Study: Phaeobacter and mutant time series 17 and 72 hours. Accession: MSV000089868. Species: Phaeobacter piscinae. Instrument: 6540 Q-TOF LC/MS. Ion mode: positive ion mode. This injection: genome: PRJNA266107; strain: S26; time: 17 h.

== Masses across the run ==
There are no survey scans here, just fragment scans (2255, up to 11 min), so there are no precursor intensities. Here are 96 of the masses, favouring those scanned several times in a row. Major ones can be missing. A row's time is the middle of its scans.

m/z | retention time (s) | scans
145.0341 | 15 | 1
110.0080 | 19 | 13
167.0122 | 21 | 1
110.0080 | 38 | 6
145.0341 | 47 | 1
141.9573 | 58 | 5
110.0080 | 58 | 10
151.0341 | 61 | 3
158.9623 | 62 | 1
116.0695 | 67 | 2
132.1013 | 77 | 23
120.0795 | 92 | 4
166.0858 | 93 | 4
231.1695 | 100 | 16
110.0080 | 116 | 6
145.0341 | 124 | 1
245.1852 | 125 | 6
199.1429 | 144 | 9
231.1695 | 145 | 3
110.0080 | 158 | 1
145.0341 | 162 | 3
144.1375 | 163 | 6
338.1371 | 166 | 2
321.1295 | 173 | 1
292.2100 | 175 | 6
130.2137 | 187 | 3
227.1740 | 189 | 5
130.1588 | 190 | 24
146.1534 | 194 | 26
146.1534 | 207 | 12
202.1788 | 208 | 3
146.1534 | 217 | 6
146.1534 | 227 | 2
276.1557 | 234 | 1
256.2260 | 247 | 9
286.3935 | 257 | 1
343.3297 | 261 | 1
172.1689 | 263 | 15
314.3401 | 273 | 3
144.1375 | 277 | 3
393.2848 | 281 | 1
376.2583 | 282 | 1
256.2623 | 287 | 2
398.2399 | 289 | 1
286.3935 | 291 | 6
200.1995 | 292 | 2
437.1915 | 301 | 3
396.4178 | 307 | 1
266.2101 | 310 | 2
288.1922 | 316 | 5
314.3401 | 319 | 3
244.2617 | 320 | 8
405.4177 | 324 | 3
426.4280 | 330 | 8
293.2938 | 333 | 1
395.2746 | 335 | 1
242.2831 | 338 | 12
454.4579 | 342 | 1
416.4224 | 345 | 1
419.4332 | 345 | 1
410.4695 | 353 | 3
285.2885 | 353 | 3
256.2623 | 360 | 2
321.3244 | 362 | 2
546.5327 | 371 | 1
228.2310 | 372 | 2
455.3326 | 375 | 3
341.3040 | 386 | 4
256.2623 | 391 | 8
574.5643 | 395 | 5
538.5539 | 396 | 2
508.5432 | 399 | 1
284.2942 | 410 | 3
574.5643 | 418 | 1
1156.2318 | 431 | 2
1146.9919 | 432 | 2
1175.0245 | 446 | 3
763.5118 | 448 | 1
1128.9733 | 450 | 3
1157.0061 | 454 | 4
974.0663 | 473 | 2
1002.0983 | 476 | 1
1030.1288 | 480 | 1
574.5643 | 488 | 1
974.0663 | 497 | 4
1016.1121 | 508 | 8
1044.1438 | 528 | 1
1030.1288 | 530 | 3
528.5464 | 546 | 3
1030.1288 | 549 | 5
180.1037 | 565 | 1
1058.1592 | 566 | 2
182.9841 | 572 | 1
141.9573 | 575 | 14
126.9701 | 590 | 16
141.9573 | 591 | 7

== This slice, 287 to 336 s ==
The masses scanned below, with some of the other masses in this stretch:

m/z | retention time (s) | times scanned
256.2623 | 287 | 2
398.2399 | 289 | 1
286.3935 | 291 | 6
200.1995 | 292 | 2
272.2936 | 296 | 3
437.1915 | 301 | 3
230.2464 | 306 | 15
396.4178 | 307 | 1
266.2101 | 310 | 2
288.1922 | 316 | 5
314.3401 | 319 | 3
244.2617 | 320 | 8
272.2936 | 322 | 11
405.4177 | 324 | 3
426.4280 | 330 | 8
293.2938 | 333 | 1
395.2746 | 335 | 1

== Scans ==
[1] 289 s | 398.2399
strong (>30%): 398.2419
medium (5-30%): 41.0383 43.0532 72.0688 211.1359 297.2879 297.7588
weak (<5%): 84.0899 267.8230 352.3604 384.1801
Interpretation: Likely formula C21H33N3O3 ([M+Na]+, ion C21H33N3NaO3+). Another ion of the same compound would help confirm this. (p = 0.76).
Annotated peaks:
  m/z 398.2419 C21H33N3NaO3+ (precursor)
  m/z 211.1359 C15H17N+•
  m/z 43.0532 C3H7+
  m/z 41.0383 C3H5+

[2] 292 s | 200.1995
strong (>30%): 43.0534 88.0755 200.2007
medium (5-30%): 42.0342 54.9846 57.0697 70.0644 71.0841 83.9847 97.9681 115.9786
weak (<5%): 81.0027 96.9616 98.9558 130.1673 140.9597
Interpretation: Tentatively 4-octylmorpholine, CCCCCCCCN1CCOCC1 (C12H25NO, [M+H]+). (p = 0.66).
Annotated peaks:
  m/z 200.2007 C12H26NO+ (precursor)
  m/z 88.0755 C4H10NO+
  m/z 70.0644 C4H8N+
  m/z 57.0697 C4H9+
  m/z 43.0534 C3H7+
  m/z 42.0342 C2H4N+
Possible structures for C12H25NO [M+H]+ (probability):
  4-octylmorpholine, CCCCCCCCN1CCOCC1: 66%
  not listed: 34%

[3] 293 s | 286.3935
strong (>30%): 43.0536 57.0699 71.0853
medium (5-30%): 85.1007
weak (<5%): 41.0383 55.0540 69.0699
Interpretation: Small ions: 85.1007 C6H13+, 71.0853 C5H11+, 57.0699 C4H9+, 43.0536 C3H7+.

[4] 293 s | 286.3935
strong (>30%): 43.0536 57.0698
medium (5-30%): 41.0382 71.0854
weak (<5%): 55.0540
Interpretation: Small ions: 71.0854 C5H11+, 57.0698 C4H9+, 43.0536 C3H7+, 41.0382 C3H5+.

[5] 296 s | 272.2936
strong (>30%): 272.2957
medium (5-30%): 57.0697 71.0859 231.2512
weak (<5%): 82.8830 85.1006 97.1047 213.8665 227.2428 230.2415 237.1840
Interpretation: Composition C17H38NO+; not identified further. A better scan would help confirm this. (p = 0.98).
Annotated peaks:
  m/z 272.2957 C17H38NO+ (precursor)
  m/z 85.1006 C6H13+
  m/z 71.0859 C5H11+
  m/z 57.0697 C4H9+

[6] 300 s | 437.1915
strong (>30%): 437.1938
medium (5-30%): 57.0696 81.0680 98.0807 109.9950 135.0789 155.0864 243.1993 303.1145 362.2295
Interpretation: Ion formula probably C24H30NaO6+. A better scan would help confirm this.

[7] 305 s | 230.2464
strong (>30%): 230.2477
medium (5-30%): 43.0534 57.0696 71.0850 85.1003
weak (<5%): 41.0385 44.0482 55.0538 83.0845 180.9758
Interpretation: Composition C14H32NO+; not identified further. (p = 1.00).
Annotated peaks:
  m/z 230.2477 C14H32NO+ (precursor)
  m/z 85.1003 C6H13+
  m/z 83.0845 C6H11+
  m/z 71.0850 C5H11+
  m/z 57.0696 C4H9+
  m/z 43.0534 C3H7+
  m/z 41.0385 C3H5+

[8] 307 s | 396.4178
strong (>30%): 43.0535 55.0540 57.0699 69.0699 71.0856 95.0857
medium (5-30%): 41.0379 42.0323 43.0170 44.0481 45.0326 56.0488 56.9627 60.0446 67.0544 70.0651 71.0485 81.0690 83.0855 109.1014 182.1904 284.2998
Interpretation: Likely formula C26H53NO ([M+H]+, ion C26H54NO+). (p = 0.87).
Annotated peaks:
  m/z 182.1904 C12H24N+
  m/z 109.1014 C8H13+
  m/z 95.0857 C7H11+
  m/z 83.0855 C6H11+
  m/z 81.0690 C6H9+
  m/z 71.0856 C5H11+
  m/z 71.0485 C4H7O+
  m/z 70.0651 C4H8N+
  m/z 69.0699 C5H9+
  m/z 67.0544 C5H7+
  m/z 60.0446 C2H6NO+
  m/z 57.0699 C4H9+
  m/z 56.0488 C3H6N+
  m/z 55.0540 C4H7+
  m/z 45.0326 C2H5O+
  m/z 43.0535 C3H7+
  m/z 43.0170 C2H3O+
  m/z 41.0379 C3H5+

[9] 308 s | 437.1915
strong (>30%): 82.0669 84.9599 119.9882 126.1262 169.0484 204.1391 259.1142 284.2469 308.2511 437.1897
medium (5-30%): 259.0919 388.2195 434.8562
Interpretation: Ion formula probably C24H30NaO6+. A better scan would help confirm this. Much of the strong signal is not assigned to this ion.

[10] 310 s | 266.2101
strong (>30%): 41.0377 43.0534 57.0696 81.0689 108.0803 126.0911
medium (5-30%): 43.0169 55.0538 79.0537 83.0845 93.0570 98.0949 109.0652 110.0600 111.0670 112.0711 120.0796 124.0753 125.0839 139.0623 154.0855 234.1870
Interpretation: Likely formula C16H27NO2 ([M+H]+, ion C16H28NO2+). (p = 0.98).
Annotated peaks:
  m/z 154.0855 C8H12NO2+
  m/z 139.0623 C7H9NO2+•
  m/z 126.0911 C7H12NO+
  m/z 124.0753 C7H10NO+
  m/z 120.0796 C8H10N+
  m/z 110.0600 C6H8NO+
  m/z 109.0652 C7H9O+
  m/z 108.0803 C7H10N+
  m/z 83.0845 C6H11+
  m/z 81.0689 C6H9+
  m/z 79.0537 C6H7+
  m/z 57.0696 C4H9+
  m/z 55.0538 C4H7+
  m/z 43.0534 C3H7+
  m/z 43.0169 C2H3O+
  m/z 41.0377 C3H5+

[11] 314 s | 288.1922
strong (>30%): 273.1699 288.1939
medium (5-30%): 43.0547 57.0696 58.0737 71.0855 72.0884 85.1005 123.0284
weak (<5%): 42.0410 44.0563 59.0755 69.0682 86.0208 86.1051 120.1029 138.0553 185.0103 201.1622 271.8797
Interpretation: Composition C16H27NNaO2+; not identified further. Another ion of the same compound would help confirm this. (p = 0.96).
Annotated peaks:
  m/z 288.1939 C16H27NNaO2+ (precursor)
  m/z 273.1699 C15H24NNaO2+•
  m/z 86.0208 CH5NNaO2+
  m/z 85.1005 C6H13+
  m/z 71.0855 C5H11+
  m/z 57.0696 C4H9+
  m/z 43.0547 C3H7+

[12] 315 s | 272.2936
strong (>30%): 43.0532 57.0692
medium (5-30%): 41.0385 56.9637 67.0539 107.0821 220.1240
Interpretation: Ion formula probably C17H38NO+. (p = 0.75).
Annotated peaks:
  m/z 67.0539 C5H7+
  m/z 57.0692 C4H9+
  m/z 43.0532 C3H7+
  m/z 41.0385 C3H5+

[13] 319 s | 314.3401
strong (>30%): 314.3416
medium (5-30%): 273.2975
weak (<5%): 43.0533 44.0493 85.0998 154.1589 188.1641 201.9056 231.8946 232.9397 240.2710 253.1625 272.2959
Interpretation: Ion formula probably C20H44NO+. A better scan would help confirm this.

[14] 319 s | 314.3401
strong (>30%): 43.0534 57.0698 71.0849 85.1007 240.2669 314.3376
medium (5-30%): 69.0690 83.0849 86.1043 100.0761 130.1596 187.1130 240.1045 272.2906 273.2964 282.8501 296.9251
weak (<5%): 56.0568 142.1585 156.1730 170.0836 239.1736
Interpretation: Candidate ion formulas, none certain: C20H44NO+ 0.71. Top candidate: [M+H]+ of C20H43NO. If C20H44NO+: fragments: 240.2669 C16H34N+, 142.1585 C9H20N+, 130.1596 C8H20N+, 85.1007 C6H13+, 83.0849 C6H11+, 71.0849 C5H11+, 69.0690 C5H9+, 57.0698 C4H9+, 43.0534 C3H7+.

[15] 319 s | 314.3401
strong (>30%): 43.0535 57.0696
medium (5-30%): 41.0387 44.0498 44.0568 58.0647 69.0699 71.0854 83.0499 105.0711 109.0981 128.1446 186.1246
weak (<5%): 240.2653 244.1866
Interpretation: Ion formula probably C20H44NO+. A better scan would help confirm this. (p = 0.78).
Annotated peaks:
  m/z 71.0854 C5H11+
  m/z 69.0699 C5H9+
  m/z 58.0647 C3H8N+
  m/z 57.0696 C4H9+
  m/z 44.0498 C2H6N+
  m/z 43.0535 C3H7+
  m/z 41.0387 C3H5+

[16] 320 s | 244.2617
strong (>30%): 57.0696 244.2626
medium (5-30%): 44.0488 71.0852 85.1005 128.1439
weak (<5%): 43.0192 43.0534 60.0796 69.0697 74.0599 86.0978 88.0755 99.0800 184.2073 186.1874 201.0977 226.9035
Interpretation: Likely formula C15H33NO ([M+H]+, ion C15H34NO+). (p = 0.73).
Annotated peaks:
  m/z 244.2626 C15H34NO+ (precursor)
  m/z 128.1439 C8H18N+
  m/z 99.0800 C6H11O+
  m/z 88.0755 C4H10NO+
  m/z 85.1005 C6H13+
  m/z 74.0599 C3H8NO+
  m/z 71.0852 C5H11+
  m/z 69.0697 C5H9+
  m/z 60.0796 C3H10N+
  m/z 57.0696 C4H9+
  m/z 44.0488 C2H6N+
  m/z 43.0534 C3H7+

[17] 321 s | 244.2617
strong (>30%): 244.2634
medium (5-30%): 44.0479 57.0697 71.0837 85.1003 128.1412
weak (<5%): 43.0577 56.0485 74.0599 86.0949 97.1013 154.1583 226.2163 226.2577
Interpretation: Likely formula C15H33NO ([M+H]+, ion C15H34NO+). A better scan would help confirm this. (p = 0.81).
Annotated peaks:
  m/z 244.2634 C15H34NO+ (precursor)
  m/z 97.1013 C7H13+
  m/z 85.1003 C6H13+
  m/z 74.0599 C3H8NO+
  m/z 57.0697 C4H9+
  m/z 56.0485 C3H6N+

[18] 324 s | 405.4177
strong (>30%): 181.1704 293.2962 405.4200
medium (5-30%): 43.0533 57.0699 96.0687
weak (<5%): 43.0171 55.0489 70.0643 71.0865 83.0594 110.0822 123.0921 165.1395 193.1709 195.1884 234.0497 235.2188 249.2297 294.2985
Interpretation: Likely formula C27H53N2 ([M]+, ion C27H53N2+). (p = 0.92).
Annotated peaks:
  m/z 405.4200 C27H53N2+ (precursor)
  m/z 293.2962 C19H37N2+
  m/z 193.1709 C12H21N2+
  m/z 181.1704 C11H21N2+
  m/z 165.1395 C10H17N2+
  m/z 83.0594 C4H7N2+
  m/z 71.0865 C5H11+
  m/z 57.0699 C4H9+
  m/z 43.0533 C3H7+
Possible structures for C27H53N2 [M]+ (probability):
  1,2,3-trioctylimidazol-1-ium, CCCCCCCCc1n(CCCCCCCC)cc[n+]1CCCCCCCC: 39%
  2-heptyl-1-nonyl-3-octylimidazol-1-ium, CCCCCCCCC[n+]1ccn(CCCCCCCC)c1CCCCCCC: 3%
  not listed: 58%

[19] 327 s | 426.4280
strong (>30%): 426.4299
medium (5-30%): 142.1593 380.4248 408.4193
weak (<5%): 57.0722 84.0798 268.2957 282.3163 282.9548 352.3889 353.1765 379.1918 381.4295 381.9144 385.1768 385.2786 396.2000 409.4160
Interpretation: Likely formula C27H55NO2 ([M+H]+, ion C27H56NO2+). (p = 0.75). Likely class: Carboxylic acids and derivatives.
Annotated peaks:
  m/z 426.4299 C27H56NO2+ (precursor)
  m/z 408.4193 C27H54NO+
  m/z 380.4248 C26H54N+
  m/z 282.3163 C19H40N+
  m/z 142.1593 C9H20N+
  m/z 84.0798 C5H10N+

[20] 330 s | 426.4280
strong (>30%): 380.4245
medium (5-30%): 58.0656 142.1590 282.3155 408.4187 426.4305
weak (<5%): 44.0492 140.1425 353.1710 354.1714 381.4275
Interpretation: Likely formula C27H55NO2 ([M+H]+, ion C27H56NO2+). (p = 0.77). Likely class: Carboxylic acids and derivatives.
Annotated peaks:
  m/z 426.4305 C27H56NO2+ (precursor)
  m/z 408.4187 C27H54NO+
  m/z 380.4245 C26H54N+
  m/z 282.3155 C19H40N+
  m/z 142.1590 C9H20N+
  m/z 58.0656 C3H8N+
  m/z 44.0492 C2H6N+

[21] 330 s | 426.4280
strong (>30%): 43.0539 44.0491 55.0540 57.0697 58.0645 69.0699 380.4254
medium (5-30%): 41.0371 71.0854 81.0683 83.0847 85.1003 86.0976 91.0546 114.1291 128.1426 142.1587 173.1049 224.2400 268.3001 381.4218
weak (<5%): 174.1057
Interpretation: Likely formula C27H55NO2 ([M+H]+, ion C27H56NO2+). (p = 0.83).
Annotated peaks:
  m/z 380.4254 C26H54N+
  m/z 268.3001 C18H38N+
  m/z 142.1587 C9H20N+
  m/z 128.1426 C8H18N+
  m/z 91.0546 C7H7+
  m/z 85.1003 C6H13+
  m/z 83.0847 C6H11+
  m/z 71.0854 C5H11+
  m/z 69.0699 C5H9+
  m/z 58.0645 C3H8N+
  m/z 57.0697 C4H9+
  m/z 55.0540 C4H7+
  m/z 44.0491 C2H6N+
  m/z 43.0539 C3H7+

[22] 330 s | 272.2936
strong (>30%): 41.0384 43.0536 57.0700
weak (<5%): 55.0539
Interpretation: Ion formula probably C17H38NO+. (p = 0.75).
Annotated peaks:
  m/z 57.0700 C4H9+
  m/z 55.0539 C4H7+
  m/z 43.0536 C3H7+
  m/z 41.0384 C3H5+

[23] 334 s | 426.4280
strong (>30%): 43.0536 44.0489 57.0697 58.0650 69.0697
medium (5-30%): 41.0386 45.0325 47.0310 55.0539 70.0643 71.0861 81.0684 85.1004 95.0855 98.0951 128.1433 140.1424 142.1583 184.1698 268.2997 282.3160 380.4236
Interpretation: Likely formula C27H55NO2 ([M+H]+, ion C27H56NO2+). (p = 0.83).
Annotated peaks:
  m/z 380.4236 C26H54N+
  m/z 282.3160 C19H40N+
  m/z 268.2997 C18H38N+
  m/z 184.1698 C11H22NO+
  m/z 142.1583 C9H20N+
  m/z 140.1424 C9H18N+
  m/z 128.1433 C8H18N+
  m/z 95.0855 C7H11+
  m/z 85.1004 C6H13+
  m/z 71.0861 C5H11+
  m/z 70.0643 C4H8N+
  m/z 69.0697 C5H9+
  m/z 58.0650 C3H8N+
  m/z 57.0697 C4H9+
  m/z 55.0539 C4H7+
  m/z 45.0325 C2H5O+
  m/z 44.0489 C2H6N+
  m/z 43.0536 C3H7+
  m/z 41.0386 C3H5+

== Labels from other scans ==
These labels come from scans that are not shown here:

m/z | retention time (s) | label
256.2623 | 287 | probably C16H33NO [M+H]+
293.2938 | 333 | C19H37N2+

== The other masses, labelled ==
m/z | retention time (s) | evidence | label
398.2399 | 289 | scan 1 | probably C21H33N3O3 [M+Na]+
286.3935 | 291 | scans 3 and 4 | unknown
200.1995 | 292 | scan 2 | tentatively 4-octylmorpholine, C12H25NO [M+H]+, usually a lab contaminant
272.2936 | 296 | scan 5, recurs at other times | probably C17H38NO+ (perhaps background, or a peak's tail)
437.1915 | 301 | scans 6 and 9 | tentatively C24H30NaO6+
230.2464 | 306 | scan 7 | C14H32NO+
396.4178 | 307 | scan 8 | probably C26H53NO [M+H]+
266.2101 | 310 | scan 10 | probably C16H27NO2 [M+H]+
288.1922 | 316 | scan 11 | probably C16H27NNaO2+
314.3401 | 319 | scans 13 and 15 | tentatively C20H44NO+
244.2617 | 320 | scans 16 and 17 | probably C15H33NO [M+H]+
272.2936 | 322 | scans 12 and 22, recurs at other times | tentatively C17H38NO+ (perhaps background, or a peak's tail)
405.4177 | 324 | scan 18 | probably C27H53N2 [M]+
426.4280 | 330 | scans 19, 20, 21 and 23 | probably C27H55NO2 [M+H]+
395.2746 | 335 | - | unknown